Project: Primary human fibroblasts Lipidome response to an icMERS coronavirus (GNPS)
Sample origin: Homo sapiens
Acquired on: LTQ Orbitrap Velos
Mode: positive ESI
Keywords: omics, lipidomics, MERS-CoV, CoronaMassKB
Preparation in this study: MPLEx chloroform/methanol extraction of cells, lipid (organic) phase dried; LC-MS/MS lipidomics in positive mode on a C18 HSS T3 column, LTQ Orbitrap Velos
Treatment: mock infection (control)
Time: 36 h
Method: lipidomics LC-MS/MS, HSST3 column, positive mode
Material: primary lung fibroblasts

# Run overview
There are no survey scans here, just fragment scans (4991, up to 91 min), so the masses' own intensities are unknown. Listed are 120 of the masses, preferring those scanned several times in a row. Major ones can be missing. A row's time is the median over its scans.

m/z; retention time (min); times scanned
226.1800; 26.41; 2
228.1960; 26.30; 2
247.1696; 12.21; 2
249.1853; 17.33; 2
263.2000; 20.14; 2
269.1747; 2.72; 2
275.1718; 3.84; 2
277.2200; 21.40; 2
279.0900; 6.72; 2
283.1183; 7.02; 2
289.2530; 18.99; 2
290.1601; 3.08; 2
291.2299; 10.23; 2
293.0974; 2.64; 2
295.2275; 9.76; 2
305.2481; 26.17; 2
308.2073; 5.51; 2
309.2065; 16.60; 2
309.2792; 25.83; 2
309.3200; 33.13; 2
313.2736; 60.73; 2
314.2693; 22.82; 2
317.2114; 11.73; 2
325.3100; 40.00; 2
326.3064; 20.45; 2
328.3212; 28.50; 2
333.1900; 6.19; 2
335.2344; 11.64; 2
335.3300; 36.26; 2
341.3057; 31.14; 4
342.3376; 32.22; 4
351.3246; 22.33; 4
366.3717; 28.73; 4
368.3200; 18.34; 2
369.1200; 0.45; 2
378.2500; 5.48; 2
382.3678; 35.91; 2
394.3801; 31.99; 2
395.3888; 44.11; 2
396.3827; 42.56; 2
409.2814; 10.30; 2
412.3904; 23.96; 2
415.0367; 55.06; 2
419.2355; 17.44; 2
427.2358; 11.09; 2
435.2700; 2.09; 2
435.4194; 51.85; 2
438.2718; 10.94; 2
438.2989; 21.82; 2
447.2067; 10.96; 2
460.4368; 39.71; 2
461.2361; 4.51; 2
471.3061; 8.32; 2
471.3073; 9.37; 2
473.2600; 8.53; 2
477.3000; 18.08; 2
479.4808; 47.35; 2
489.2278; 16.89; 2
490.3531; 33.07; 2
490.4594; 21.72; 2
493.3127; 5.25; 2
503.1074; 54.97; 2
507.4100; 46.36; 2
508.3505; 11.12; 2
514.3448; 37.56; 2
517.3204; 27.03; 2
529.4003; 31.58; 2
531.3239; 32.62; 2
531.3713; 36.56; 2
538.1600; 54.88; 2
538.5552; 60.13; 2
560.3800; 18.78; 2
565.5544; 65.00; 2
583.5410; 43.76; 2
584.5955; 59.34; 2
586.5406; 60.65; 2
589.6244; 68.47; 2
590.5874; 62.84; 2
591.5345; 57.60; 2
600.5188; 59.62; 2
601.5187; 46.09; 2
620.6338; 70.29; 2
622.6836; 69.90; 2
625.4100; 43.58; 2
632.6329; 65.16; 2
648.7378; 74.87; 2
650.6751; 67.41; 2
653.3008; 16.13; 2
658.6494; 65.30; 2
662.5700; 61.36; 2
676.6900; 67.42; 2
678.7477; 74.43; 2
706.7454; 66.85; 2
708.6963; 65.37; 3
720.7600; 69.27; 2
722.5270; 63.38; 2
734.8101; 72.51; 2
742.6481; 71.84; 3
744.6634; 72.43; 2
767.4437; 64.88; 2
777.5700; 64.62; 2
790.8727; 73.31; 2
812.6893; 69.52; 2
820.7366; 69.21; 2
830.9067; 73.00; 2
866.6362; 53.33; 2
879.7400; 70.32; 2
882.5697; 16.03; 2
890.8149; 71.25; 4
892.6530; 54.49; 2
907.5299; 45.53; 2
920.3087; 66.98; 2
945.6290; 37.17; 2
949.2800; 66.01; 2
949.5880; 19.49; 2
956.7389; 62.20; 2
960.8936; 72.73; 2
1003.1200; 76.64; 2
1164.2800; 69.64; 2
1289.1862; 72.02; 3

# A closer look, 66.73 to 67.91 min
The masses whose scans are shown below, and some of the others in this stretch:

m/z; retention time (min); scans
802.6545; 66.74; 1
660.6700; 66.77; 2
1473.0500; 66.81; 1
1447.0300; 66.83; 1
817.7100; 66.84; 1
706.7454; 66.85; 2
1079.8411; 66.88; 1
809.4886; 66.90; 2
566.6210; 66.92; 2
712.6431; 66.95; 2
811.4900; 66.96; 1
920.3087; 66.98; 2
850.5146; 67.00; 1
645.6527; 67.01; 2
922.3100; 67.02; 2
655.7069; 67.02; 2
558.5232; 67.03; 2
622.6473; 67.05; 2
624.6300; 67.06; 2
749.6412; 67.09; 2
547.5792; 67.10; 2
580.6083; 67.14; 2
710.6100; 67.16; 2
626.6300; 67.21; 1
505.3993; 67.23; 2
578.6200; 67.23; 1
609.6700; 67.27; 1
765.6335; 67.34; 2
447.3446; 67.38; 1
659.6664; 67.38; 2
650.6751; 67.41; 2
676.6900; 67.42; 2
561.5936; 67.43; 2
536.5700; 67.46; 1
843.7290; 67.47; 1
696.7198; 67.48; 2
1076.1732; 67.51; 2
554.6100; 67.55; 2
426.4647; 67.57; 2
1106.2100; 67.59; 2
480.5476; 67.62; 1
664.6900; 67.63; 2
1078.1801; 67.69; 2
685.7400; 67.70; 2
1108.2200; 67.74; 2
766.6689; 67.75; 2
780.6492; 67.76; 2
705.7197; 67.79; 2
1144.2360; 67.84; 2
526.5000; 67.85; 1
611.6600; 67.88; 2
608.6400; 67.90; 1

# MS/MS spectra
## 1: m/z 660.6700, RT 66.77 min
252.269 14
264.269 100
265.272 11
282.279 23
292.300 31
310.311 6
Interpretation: C44H86NO2+; most likely C44H87NO3 as [M+H-H2O]+. No structure assigned.
Fragment ions: 252.269: C17H34N+ | 264.269: C18H34N+ | 282.279: C18H36NO+ | 292.300: C20H38N+ | 310.311: C20H40NO+

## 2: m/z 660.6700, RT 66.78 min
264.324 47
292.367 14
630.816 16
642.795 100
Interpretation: Ion formula C44H86NO2+; adduct and structure open. This scan alone may not settle the call. Some main peaks are unassigned, so the spectrum may be mixed.

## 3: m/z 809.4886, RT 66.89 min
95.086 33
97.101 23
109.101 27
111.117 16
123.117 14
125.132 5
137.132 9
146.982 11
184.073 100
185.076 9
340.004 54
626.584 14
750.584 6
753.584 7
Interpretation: Small ions: 137.132 C10H17+, 123.117 C9H15+, 111.117 C8H15+, 109.101 C8H13+, 97.101 C7H13+, 95.086 C7H11+.

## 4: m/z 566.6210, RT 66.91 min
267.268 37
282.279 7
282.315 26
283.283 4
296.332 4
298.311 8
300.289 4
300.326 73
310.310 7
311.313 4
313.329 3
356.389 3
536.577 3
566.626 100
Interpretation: Ranked ion formulas (unconfirmed): C38H80NO+, score 0.33.

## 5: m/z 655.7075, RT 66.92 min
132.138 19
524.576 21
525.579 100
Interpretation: Likely inorganic or metal-containing ion.

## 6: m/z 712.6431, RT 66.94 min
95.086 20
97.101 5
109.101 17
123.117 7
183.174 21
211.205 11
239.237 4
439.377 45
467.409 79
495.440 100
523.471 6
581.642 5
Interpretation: Lipid: TG 40:0 (C43H82O6, [M+NH4]+).
Fragment ions: 95.086: C7H11+ | 97.101: C7H13+ | 109.101: C8H13+ | 123.117: C9H15+ | 183.174: C12H23O+ | 211.205: C14H27O+ | 239.237: C16H31O+ | 439.377: C27H51O4+ | 467.409: C29H55O4+ | 495.440: C31H59O4+ | 523.471: C33H63O4+ loss of C10H23NO2

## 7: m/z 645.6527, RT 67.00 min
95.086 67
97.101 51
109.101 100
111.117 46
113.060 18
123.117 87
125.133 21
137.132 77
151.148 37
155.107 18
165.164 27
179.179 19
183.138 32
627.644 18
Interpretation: Best ion formula, uncertain: C44H85O2+.
Fragment ions: 95.086: C7H11+ | 97.101: C7H13+ | 109.101: C8H13+ | 111.117: C8H15+ | 113.060: C6H9O2+ | 123.117: C9H15+ | 125.133: C9H17+ | 137.132: C10H17+ | 151.148: C11H19+ | 155.107: C9H15O2+ | 165.164: C12H21+ | 179.179: C13H23+ | 183.138: C11H19O2+ | 627.644: C44H83O+ loss of H2O

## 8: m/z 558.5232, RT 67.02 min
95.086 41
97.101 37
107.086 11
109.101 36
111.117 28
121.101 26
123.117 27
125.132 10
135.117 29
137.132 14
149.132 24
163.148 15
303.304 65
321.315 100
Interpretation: Best ion formula, uncertain: C37H68NO2+.
Fragment ions: 95.086: C7H11+ | 97.101: C7H13+ | 107.086: C8H11+ | 109.101: C8H13+ | 111.117: C8H15+ | 121.101: C9H13+ | 123.117: C9H15+ | 125.132: C9H17+ | 135.117: C10H15+ | 137.132: C10H17+ | 149.132: C11H17+ | 163.148: C12H19+ | 303.304: C22H39+ | 321.315: C22H41O+

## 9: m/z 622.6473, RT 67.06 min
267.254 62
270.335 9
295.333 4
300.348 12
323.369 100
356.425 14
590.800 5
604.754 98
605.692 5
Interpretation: Best ion formula, uncertain: C41H84NO2+. This scan alone may not settle the call.
Fragment ions: 323.369: C23H47+

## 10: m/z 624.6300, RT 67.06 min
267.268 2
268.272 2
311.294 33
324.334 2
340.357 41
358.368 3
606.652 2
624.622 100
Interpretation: Ranked ion formulas (unconfirmed): C40H82NO3+, score 0.72. If right, neutral C40H81NO3, [M+H]+. Under C40H82NO3+: peaks explained: 358.368 C22H48NO2+, 340.357 C22H46NO+, 311.294 C20H39O2+, 267.268 C18H35O+.

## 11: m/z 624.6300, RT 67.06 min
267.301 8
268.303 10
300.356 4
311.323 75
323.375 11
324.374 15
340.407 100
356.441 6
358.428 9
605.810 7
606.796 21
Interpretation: Ion formula C40H82NO3+; adduct and structure open. This scan alone may not settle the call.

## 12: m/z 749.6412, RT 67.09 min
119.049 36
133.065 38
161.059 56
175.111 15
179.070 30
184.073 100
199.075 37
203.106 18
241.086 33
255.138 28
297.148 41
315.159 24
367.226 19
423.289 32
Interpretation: Ranked ion formulas (unconfirmed): C43H90O7P+, score 0.32.

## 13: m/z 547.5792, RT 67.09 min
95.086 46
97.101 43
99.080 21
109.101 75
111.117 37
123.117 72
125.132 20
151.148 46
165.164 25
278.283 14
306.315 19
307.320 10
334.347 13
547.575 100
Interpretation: Ranked ion formulas (unconfirmed): C38H75O+, score 0.33. Small ions: 165.164 C12H21+, 151.148 C11H19+, 125.132 C9H17+, 123.117 C9H15+, 111.117 C8H15+, 109.101 C8H13+, 97.101 C7H13+, 95.086 C7H11+.

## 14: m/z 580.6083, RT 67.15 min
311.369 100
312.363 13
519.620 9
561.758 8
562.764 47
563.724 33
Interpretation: Likely inorganic or metal-containing ion. This scan alone may not settle the call.

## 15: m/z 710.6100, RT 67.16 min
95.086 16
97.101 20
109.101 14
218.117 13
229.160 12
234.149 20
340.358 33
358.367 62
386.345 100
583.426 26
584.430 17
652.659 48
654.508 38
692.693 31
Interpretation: Small ions: 109.101 C8H13+, 97.101 C7H13+, 95.086 C7H11+.

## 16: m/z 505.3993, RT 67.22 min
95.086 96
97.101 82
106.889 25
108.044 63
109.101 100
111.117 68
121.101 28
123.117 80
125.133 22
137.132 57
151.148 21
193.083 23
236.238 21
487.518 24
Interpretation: Ranked ion formulas (unconfirmed): C30H53N2O4+, score 0.58. If right, neutral C30H52N2O4, [M+H]+. Under C30H53N2O4+: peaks explained: 236.238 C16H30N+, 151.148 C11H19+, 137.132 C10H17+, 125.133 C9H17+, 123.117 C9H15+, 121.101 C9H13+, 111.117 C8H15+, 109.101 C8H13+, 108.044 C6H6NO+, 97.101 C7H13+, 95.086 C7H11+.

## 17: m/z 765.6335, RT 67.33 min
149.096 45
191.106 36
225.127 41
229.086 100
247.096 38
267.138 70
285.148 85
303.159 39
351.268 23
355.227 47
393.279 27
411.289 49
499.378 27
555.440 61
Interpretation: Unassigned.

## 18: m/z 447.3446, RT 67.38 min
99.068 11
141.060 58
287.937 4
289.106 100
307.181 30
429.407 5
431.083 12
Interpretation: Best ion formula, uncertain: C28H47O4+. This scan alone may not settle the call. Some main peaks are unassigned, so the spectrum may be mixed.

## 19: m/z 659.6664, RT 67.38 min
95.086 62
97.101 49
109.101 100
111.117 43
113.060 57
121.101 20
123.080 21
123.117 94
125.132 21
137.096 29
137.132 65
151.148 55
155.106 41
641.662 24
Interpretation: Ranked ion formulas (unconfirmed): C45H87O2+, score 0.54. Under C45H87O2+: assigned product ions: 641.662 C45H85O+, 155.106 C9H15O2+, 151.148 C11H19+, 137.132 C10H17+, 137.096 C9H13O+, 125.132 C9H17+, 123.117 C9H15+, 123.080 C8H11O+, 121.101 C9H13+, 113.060 C6H9O2+, 111.117 C8H15+, 109.101 C8H13+, 97.101 C7H13+, 95.086 C7H11+.

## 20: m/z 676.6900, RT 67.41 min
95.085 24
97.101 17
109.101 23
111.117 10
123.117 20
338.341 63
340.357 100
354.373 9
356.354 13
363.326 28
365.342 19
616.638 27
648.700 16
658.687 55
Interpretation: Small ions: 123.117 C9H15+, 111.117 C8H15+, 109.101 C8H13+, 97.101 C7H13+, 95.085 C7H11+.

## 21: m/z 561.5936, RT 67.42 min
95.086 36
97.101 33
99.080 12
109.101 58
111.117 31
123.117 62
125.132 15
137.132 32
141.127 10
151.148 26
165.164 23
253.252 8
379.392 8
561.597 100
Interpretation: Best ion formula, uncertain: C39H77O+.
Fragment ions: 95.086: C7H11+ | 97.101: C7H13+ | 99.080: C6H11O+ | 109.101: C8H13+ | 111.117: C8H15+ | 123.117: C9H15+ | 125.132: C9H17+ | 137.132: C10H17+ | 141.127: C9H17O+ | 151.148: C11H19+ | 165.164: C12H21+ | 253.252: C17H33O+ | 379.392: C26H51O+ loss of C13H26 | 561.597: C39H77O+ precursor
Possible structures for C39H76O [M+H]+ (probability): nonatriacont-30-en-2-one, CCCCCCCCC=CCCCCCCCCCCCCCCCCCCCCCCCCCCCC(C)=O (0.35) | other (0.65)

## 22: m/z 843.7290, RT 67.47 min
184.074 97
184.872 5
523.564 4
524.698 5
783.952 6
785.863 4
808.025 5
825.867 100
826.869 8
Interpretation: [M+H]+ of SM 44:1;O2, C49H99N2O6P (rule-based lipid annotation). Sum composition; the individual chains are not resolved.
Fragment ions: 184.074: C5H15NO4P+

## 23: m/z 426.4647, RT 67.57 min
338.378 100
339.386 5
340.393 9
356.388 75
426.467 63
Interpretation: Ion formula C28H60NO+; adduct and structure open. Likely class: Organonitrogen compounds.
Fragment ions: 338.378: C23H48N+ loss of C5H12O | 340.393: C23H50N+ loss of C5H10O | 356.388: C23H50NO+ loss of C5H10 | 426.467: C28H60NO+ precursor

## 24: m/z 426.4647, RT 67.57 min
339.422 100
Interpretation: Ion formula C28H60NO+; adduct and structure open. This scan alone may not settle the call.

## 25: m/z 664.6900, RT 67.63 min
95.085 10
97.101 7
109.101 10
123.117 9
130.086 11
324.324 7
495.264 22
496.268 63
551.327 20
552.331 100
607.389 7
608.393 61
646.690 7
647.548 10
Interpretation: Small ions: 123.117 C9H15+, 109.101 C8H13+, 97.101 C7H13+, 95.085 C7H11+.

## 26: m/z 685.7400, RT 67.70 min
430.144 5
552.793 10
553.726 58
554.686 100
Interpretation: Likely inorganic or metal-containing ion. This scan alone may not settle the call.

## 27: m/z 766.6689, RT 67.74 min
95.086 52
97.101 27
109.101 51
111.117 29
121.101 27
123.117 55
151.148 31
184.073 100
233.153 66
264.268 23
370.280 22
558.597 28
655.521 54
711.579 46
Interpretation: Small ions: 151.148 C11H19+, 123.117 C9H15+, 121.101 C9H13+, 111.117 C8H15+, 109.101 C8H13+, 97.101 C7H13+, 95.086 C7H11+.

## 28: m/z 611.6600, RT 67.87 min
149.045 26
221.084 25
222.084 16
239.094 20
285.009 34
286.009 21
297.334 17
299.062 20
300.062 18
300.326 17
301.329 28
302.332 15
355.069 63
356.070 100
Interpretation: No annotation.

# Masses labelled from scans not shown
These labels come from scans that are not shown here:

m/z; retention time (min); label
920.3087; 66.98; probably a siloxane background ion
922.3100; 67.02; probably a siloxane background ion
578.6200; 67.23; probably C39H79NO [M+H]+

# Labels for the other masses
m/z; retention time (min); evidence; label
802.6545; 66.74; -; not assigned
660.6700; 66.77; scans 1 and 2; probably C44H87NO3 [M+H-H2O]+
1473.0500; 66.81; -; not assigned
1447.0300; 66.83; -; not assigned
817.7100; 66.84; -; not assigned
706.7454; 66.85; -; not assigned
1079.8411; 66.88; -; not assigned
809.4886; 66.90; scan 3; not assigned
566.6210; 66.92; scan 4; not assigned
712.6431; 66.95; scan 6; TG 40:0, C43H82O6 [M+NH4]+
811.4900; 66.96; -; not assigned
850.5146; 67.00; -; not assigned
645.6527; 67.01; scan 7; tentatively C44H85O2+
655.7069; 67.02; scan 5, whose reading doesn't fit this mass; not assigned
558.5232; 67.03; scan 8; tentatively C37H68NO2+
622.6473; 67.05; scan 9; tentatively C41H84NO2+
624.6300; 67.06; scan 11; probably C40H82NO3+
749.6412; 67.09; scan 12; not assigned
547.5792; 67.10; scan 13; not assigned
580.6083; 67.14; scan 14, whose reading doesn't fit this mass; not assigned
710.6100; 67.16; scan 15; not assigned
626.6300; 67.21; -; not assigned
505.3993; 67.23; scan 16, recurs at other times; not assigned (perhaps background, or a peak's tail)
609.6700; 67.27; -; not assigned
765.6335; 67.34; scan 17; not assigned
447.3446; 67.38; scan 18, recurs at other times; tentatively C28H47O4+ (the spectrum may be mixed) (perhaps background, or a peak's tail)
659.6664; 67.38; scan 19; not assigned
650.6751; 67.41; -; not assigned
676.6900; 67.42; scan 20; not assigned
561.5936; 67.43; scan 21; tentatively C39H77O+
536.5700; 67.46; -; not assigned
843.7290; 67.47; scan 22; SM 44:1;O2, C49H99N2O6P [M+H]+
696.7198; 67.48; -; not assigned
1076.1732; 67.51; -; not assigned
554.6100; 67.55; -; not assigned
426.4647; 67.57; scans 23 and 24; C28H60NO+
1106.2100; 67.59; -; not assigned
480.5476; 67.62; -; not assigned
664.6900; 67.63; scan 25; not assigned
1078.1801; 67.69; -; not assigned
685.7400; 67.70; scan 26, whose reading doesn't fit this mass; not assigned
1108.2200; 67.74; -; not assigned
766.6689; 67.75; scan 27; not assigned
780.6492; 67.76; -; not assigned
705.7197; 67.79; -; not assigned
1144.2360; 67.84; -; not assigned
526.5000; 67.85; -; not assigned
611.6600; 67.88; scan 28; not assigned
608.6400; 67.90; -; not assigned